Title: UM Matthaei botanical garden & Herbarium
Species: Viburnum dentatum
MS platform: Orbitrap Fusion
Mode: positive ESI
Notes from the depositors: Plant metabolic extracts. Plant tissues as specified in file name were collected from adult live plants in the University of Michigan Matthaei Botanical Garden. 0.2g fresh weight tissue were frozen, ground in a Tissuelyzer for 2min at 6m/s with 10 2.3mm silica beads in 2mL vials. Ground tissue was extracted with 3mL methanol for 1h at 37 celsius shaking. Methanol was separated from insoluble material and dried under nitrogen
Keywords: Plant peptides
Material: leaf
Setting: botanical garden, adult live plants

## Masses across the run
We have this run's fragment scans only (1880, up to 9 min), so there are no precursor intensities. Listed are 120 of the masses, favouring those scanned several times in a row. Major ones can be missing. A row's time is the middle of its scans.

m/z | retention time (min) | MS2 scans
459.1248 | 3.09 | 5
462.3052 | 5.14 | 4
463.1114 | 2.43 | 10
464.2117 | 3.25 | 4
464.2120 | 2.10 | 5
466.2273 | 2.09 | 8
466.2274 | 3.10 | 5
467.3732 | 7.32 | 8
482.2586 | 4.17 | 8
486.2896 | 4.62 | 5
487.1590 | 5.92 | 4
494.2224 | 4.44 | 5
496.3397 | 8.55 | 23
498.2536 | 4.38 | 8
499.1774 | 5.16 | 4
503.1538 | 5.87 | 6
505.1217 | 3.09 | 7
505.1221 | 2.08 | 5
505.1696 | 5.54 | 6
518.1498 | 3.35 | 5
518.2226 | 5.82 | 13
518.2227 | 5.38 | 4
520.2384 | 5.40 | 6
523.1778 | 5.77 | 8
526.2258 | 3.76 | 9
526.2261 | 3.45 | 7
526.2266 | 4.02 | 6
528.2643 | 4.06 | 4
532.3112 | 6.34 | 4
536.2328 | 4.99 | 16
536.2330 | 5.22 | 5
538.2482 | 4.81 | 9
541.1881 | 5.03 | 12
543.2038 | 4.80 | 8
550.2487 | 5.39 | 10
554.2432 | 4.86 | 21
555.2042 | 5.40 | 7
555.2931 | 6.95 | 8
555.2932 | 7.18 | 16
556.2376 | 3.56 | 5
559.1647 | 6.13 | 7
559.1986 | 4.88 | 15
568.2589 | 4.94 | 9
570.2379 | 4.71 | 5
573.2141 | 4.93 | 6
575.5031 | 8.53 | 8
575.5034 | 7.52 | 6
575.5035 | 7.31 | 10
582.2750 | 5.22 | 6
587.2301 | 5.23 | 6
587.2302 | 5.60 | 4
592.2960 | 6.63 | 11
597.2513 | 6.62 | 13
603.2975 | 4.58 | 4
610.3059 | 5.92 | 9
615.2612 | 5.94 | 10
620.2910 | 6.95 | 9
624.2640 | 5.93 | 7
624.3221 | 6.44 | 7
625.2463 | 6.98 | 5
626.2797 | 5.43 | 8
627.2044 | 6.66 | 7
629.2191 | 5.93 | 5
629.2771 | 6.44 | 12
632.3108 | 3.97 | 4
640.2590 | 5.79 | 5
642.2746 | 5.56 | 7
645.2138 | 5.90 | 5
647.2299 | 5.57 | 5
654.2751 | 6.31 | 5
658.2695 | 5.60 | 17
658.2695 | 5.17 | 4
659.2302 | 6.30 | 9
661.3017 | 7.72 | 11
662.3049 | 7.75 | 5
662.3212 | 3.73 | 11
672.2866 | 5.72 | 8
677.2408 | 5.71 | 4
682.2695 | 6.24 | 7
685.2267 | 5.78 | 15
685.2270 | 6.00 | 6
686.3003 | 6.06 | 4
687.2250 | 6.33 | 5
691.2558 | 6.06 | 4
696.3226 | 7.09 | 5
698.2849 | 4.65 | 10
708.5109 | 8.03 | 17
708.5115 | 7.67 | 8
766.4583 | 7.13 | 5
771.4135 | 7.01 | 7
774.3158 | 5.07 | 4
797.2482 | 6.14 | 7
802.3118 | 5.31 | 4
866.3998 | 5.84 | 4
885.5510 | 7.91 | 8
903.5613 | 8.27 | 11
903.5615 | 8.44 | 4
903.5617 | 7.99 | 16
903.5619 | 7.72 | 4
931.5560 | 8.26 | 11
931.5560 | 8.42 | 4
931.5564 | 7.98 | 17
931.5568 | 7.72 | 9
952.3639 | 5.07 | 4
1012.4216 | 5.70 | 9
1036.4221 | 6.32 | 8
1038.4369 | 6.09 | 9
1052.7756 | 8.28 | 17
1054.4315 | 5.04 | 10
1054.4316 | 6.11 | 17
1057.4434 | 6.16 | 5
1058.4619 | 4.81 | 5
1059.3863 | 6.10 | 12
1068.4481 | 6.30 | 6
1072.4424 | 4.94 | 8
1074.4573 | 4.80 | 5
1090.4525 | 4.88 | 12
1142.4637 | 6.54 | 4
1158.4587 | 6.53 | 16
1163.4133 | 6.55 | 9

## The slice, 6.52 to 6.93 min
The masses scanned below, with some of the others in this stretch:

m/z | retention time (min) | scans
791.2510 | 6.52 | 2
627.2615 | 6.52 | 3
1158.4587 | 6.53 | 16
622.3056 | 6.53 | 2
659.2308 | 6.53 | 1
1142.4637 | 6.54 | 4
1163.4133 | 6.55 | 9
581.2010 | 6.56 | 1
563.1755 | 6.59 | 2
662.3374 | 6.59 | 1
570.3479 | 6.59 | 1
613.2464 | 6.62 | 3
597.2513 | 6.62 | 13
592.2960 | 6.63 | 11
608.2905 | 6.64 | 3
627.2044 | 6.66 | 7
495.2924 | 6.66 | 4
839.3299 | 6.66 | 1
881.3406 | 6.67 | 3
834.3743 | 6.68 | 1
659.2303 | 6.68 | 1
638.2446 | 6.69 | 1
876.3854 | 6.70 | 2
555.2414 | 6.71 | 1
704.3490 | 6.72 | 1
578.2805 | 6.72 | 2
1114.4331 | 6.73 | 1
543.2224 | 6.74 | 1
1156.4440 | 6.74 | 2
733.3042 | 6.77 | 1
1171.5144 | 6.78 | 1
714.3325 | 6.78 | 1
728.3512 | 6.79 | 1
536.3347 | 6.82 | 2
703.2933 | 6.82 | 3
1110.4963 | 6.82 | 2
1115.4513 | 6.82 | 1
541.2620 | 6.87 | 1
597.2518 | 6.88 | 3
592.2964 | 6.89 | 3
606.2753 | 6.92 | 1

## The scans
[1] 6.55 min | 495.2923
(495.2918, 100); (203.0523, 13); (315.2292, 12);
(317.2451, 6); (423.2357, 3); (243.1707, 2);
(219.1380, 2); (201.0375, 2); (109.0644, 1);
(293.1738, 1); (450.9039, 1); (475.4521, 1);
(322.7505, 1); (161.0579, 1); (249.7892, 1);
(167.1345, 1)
Likely formula C25H44O8 ([M+Na]+, ion C25H44NaO8+).
Peak assignments:
109.0644 = C7H9O+
201.0375 = C6H10NaO6+
203.0523 = C6H12NaO6+
219.1380 = C14H19O2+
315.2292 = C19H32NaO2+
317.2451 = C19H34NaO2+
423.2357 = C21H36NaO7+
495.2918 = precursor

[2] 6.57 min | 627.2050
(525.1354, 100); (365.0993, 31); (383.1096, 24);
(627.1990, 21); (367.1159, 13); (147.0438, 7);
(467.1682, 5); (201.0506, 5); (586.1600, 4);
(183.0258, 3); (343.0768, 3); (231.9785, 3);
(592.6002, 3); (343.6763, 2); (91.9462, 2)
Likely formula C30H36O13 ([M+Na]+, ion C30H36NaO13+).
Peak assignments:
147.0438 = C9H7O2+
365.0993 = C19H18NaO6+
367.1159 = C19H20NaO6+
383.1096 = C19H20NaO7+
467.1682 = C24H28NaO8+
525.1354 = C25H26NaO11+
627.1990 = precursor

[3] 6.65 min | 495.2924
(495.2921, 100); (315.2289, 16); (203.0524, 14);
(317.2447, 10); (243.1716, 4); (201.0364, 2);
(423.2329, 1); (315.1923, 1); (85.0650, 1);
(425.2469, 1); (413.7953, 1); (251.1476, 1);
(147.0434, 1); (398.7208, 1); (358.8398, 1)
Likely formula C25H44O8 ([M+Na]+, ion C25H44NaO8+).
Peak assignments:
85.0650 = C5H9O+
201.0364 = C6H10NaO6+
203.0524 = C6H12NaO6+
243.1716 = C15H24NaO+
315.1923 = C18H28NaO3+
315.2289 = C19H32NaO2+
317.2447 = C19H34NaO2+
495.2921 = precursor

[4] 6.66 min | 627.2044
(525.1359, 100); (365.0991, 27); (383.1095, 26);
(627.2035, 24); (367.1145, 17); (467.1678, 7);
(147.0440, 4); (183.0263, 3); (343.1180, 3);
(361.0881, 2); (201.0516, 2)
Likely formula C30H36O13 ([M+Na]+, ion C30H36NaO13+). Likely class: Prenol lipids.
Peak assignments:
147.0440 = C9H7O2+
365.0991 = C19H18NaO6+
367.1145 = C19H20NaO6+
383.1095 = C19H20NaO7+
467.1678 = C24H28NaO8+
525.1359 = C25H26NaO11+
627.2035 = precursor

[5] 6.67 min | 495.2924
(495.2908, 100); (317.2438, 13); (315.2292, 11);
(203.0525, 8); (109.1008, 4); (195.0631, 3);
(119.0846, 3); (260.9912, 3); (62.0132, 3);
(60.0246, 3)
Likely formula C25H44O8 ([M+Na]+, ion C25H44NaO8+).
Peak assignments:
109.1008 = C8H13+
195.0631 = C8H12NaO4+
203.0525 = C6H12NaO6+
315.2292 = C19H32NaO2+
495.2908 = precursor

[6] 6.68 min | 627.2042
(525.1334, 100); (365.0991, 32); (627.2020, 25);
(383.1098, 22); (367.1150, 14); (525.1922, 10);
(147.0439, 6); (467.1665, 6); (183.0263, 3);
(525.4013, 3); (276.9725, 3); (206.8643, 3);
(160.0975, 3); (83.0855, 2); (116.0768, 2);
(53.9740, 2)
Likely formula C30H36O13 ([M+Na]+, ion C30H36NaO13+).

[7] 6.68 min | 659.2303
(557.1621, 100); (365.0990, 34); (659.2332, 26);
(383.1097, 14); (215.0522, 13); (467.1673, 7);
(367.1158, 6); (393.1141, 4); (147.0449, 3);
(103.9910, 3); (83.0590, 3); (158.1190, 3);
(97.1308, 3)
Likely formula C31H40O14 ([M+Na]+, ion C31H40NaO14+).
Peak assignments:
215.0522 = C7H12NaO6+
365.0990 = C19H18NaO6+
367.1158 = C19H20NaO6+
383.1097 = C19H20NaO7+
467.1673 = C24H28NaO8+
557.1621 = C26H30NaO12+
659.2332 = precursor

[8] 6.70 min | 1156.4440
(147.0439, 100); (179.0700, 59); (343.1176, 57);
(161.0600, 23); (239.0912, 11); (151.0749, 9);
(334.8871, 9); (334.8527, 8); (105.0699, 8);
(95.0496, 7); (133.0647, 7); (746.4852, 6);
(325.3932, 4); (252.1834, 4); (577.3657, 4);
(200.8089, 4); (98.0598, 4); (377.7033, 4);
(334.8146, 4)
By mass alone: 105.0699 C8H9+, 95.0496 C6H7O+. No confident formula. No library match.

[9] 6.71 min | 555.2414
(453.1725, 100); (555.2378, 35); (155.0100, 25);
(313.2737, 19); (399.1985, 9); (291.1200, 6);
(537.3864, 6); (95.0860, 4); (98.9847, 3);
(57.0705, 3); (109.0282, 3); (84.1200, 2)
Ion formula probably C27H39O12+. This scan alone may not settle the call.

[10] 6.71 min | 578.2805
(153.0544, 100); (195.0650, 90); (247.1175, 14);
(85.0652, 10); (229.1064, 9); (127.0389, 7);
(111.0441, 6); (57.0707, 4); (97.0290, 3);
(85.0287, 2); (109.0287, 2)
By mass alone: 153.0544 C8H9O3+, 127.0389 C6H7O3+, 111.0441 C6H7O2+, 85.0652 C5H9O+. No confident formula. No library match.

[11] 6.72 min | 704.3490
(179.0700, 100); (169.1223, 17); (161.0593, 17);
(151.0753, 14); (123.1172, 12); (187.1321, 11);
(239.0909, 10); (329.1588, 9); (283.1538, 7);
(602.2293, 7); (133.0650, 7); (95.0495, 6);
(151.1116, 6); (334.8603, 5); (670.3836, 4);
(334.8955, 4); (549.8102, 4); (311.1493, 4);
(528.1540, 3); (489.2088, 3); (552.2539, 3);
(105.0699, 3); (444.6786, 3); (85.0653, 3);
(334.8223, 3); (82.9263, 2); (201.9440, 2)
By mass alone: 169.1223 C10H17O2+, 151.1116 C10H15O+, 123.1172 C9H15+, 95.0495 C6H7O+. No confident formula. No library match.

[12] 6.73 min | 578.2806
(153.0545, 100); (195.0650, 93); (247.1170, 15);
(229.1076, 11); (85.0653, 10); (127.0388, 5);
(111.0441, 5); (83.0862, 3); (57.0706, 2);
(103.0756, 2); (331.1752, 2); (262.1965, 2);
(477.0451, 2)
Ranked ion formulas (unconfirmed): C26H44NO13+ 0.69. The first would be C26H40O13 as [M+NH4]+. Assuming C26H44NO13+: fragments: 247.1170 C11H19O6+, 229.1076 C11H17O5+, 195.0650 C10H11O4+, 153.0545 C8H9O3+, 127.0388 C6H7O3+, 111.0441 C6H7O2+, 85.0653 C5H9O+. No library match.

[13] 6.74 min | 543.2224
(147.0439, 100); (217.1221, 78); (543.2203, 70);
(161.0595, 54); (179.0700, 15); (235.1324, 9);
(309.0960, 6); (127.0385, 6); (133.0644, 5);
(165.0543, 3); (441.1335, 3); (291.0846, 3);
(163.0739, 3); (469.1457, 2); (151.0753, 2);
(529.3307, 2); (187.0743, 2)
Ion formula probably C29H35O10+.
Chance of each structure for C29H34O10 [M+H]+:
Cc1cc2c(c(C)c1CCO)C(=O)C(C)C2OC1OC(CO)C(OC(=O)C=Cc2ccc(O)cc2)C(O)C1O 0.17
Cc1cc2c(c(C)c1CCO)C(=O)C(C)C2OC1OC(COC(=O)C=Cc2ccc(O)cc2)C(O)C(O)C1O 0.11
other 0.72
Peak assignments:
127.0385 = C6H7O3+
133.0644 = C9H9O+
147.0439 = C9H7O2+
217.1221 = C14H17O2+
235.1324 = C14H19O3+
543.2203 = precursor

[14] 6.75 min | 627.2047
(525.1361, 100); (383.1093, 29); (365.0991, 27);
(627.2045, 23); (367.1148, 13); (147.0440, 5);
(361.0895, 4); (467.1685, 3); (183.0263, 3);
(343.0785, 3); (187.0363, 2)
Likely formula C30H36O13 ([M+Na]+, ion C30H36NaO13+). Likely class: Prenol lipids.
Peak assignments:
147.0440 = C9H7O2+
365.0991 = C19H18NaO6+
367.1148 = C19H20NaO6+
383.1093 = C19H20NaO7+
525.1361 = C25H26NaO11+
627.2045 = precursor

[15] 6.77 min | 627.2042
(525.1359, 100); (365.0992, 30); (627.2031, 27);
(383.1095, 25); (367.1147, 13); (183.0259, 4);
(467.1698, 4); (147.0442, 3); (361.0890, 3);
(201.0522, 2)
Likely formula C30H36O13 ([M+Na]+, ion C30H36NaO13+).
Peak assignments:
365.0992 = C19H18NaO6+
367.1147 = C19H20NaO6+
383.1095 = C19H20NaO7+
525.1359 = C25H26NaO11+
627.2031 = precursor

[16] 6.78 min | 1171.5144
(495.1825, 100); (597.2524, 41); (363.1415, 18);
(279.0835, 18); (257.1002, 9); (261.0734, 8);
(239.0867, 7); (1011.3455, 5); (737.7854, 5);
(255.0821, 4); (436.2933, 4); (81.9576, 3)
Likely formula C27H42O13 ([2M+Na]+, ion C54H84NaO26+). Another ion of the same compound would help confirm this.
Peak assignments:
239.0867 = C19H11+
257.1002 = C10H18NaO6+
261.0734 = C12H14NaO5+
279.0835 = C12H16NaO6+
363.1415 = C17H24NaO7+

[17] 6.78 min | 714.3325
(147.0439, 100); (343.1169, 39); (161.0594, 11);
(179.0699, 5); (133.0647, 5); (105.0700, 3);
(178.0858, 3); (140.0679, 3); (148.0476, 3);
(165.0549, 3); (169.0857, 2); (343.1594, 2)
Ion formula probably C34H52NO15+.
Peak assignments:
133.0647 = C9H9O+
147.0439 = C9H7O2+
343.1169 = C19H19O6+

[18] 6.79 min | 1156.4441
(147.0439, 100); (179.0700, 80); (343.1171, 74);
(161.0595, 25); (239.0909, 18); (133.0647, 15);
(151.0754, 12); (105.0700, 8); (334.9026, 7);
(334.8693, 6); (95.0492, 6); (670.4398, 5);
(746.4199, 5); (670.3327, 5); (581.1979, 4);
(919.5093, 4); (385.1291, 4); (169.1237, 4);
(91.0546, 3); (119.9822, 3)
By mass alone: 105.0700 C8H9+, 95.0492 C6H7O+. No confident formula. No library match.

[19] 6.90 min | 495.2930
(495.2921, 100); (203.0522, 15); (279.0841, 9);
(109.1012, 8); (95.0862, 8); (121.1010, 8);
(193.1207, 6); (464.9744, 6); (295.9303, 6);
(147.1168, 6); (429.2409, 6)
Likely formula C25H44O8 ([M+Na]+, ion C25H44NaO8+). This scan alone may not settle the call.
Peak assignments:
95.0862 = C7H11+
109.1012 = C8H13+
121.1010 = C9H13+
147.1168 = C11H15+
193.1207 = C10H18NaO2+
203.0522 = C6H12NaO6+
279.0841 = C12H16NaO6+
495.2921 = precursor

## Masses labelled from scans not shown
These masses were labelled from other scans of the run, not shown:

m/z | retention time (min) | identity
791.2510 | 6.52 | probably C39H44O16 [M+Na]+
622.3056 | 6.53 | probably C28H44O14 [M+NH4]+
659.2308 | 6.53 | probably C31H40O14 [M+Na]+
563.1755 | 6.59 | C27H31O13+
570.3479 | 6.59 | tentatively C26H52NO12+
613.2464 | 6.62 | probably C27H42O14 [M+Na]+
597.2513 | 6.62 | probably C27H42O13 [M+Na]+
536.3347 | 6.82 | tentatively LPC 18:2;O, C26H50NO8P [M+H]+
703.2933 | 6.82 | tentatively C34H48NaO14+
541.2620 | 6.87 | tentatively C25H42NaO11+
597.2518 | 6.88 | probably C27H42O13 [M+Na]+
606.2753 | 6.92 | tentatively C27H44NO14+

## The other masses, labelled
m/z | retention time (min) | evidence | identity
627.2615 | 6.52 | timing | probably [M+Na]+ of the molecule that gives 622.3056 (C28H44O14)
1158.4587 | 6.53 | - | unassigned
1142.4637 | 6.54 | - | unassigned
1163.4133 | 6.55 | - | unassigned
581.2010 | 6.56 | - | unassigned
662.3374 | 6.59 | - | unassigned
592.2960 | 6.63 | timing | probably [M+NH4]+ of the molecule that gives 597.2513 (C27H42O13)
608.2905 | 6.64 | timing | probably [M+NH4]+ of the molecule that gives 613.2464 (C27H42O14)
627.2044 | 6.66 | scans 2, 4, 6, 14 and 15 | probably C30H36O13 [M+Na]+
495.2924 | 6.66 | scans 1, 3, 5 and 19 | probably C25H44O8 [M+Na]+
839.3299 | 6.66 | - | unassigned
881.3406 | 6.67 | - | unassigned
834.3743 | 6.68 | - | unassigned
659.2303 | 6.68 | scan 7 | probably C31H40O14 [M+Na]+
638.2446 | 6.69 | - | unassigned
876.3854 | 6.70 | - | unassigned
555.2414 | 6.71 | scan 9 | tentatively C27H39O12+
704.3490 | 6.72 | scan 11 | unassigned
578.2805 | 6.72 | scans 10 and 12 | unassigned
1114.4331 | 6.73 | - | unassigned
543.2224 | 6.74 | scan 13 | tentatively C29H35O10+
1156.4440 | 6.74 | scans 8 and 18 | unassigned
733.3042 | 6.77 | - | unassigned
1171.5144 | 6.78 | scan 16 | probably C27H42O13 [2M+Na]+
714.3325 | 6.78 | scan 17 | tentatively C34H52NO15+
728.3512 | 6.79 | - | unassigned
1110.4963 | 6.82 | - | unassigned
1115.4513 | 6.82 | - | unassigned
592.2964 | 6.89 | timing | probably [M+NH4]+ of the molecule that gives 597.2518 (C27H42O13)

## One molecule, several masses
- At 6.53 min, 2 masses probably come from one molecule, C28H44O14: 622.3056 [M+NH4]+ and 627.2615 [M+Na]+.
- At 6.62 min, 2 masses probably come from one molecule, C27H42O14: 613.2464 [M+Na]+ and 608.2905 [M+NH4]+.
- At 6.62 min, 2 masses probably come from one molecule, C27H42O13: 597.2513 [M+Na]+ and 592.2960 [M+NH4]+.
- At 6.88 min, 2 masses probably come from one molecule, C27H42O13: 597.2518 [M+Na]+ and 592.2964 [M+NH4]+.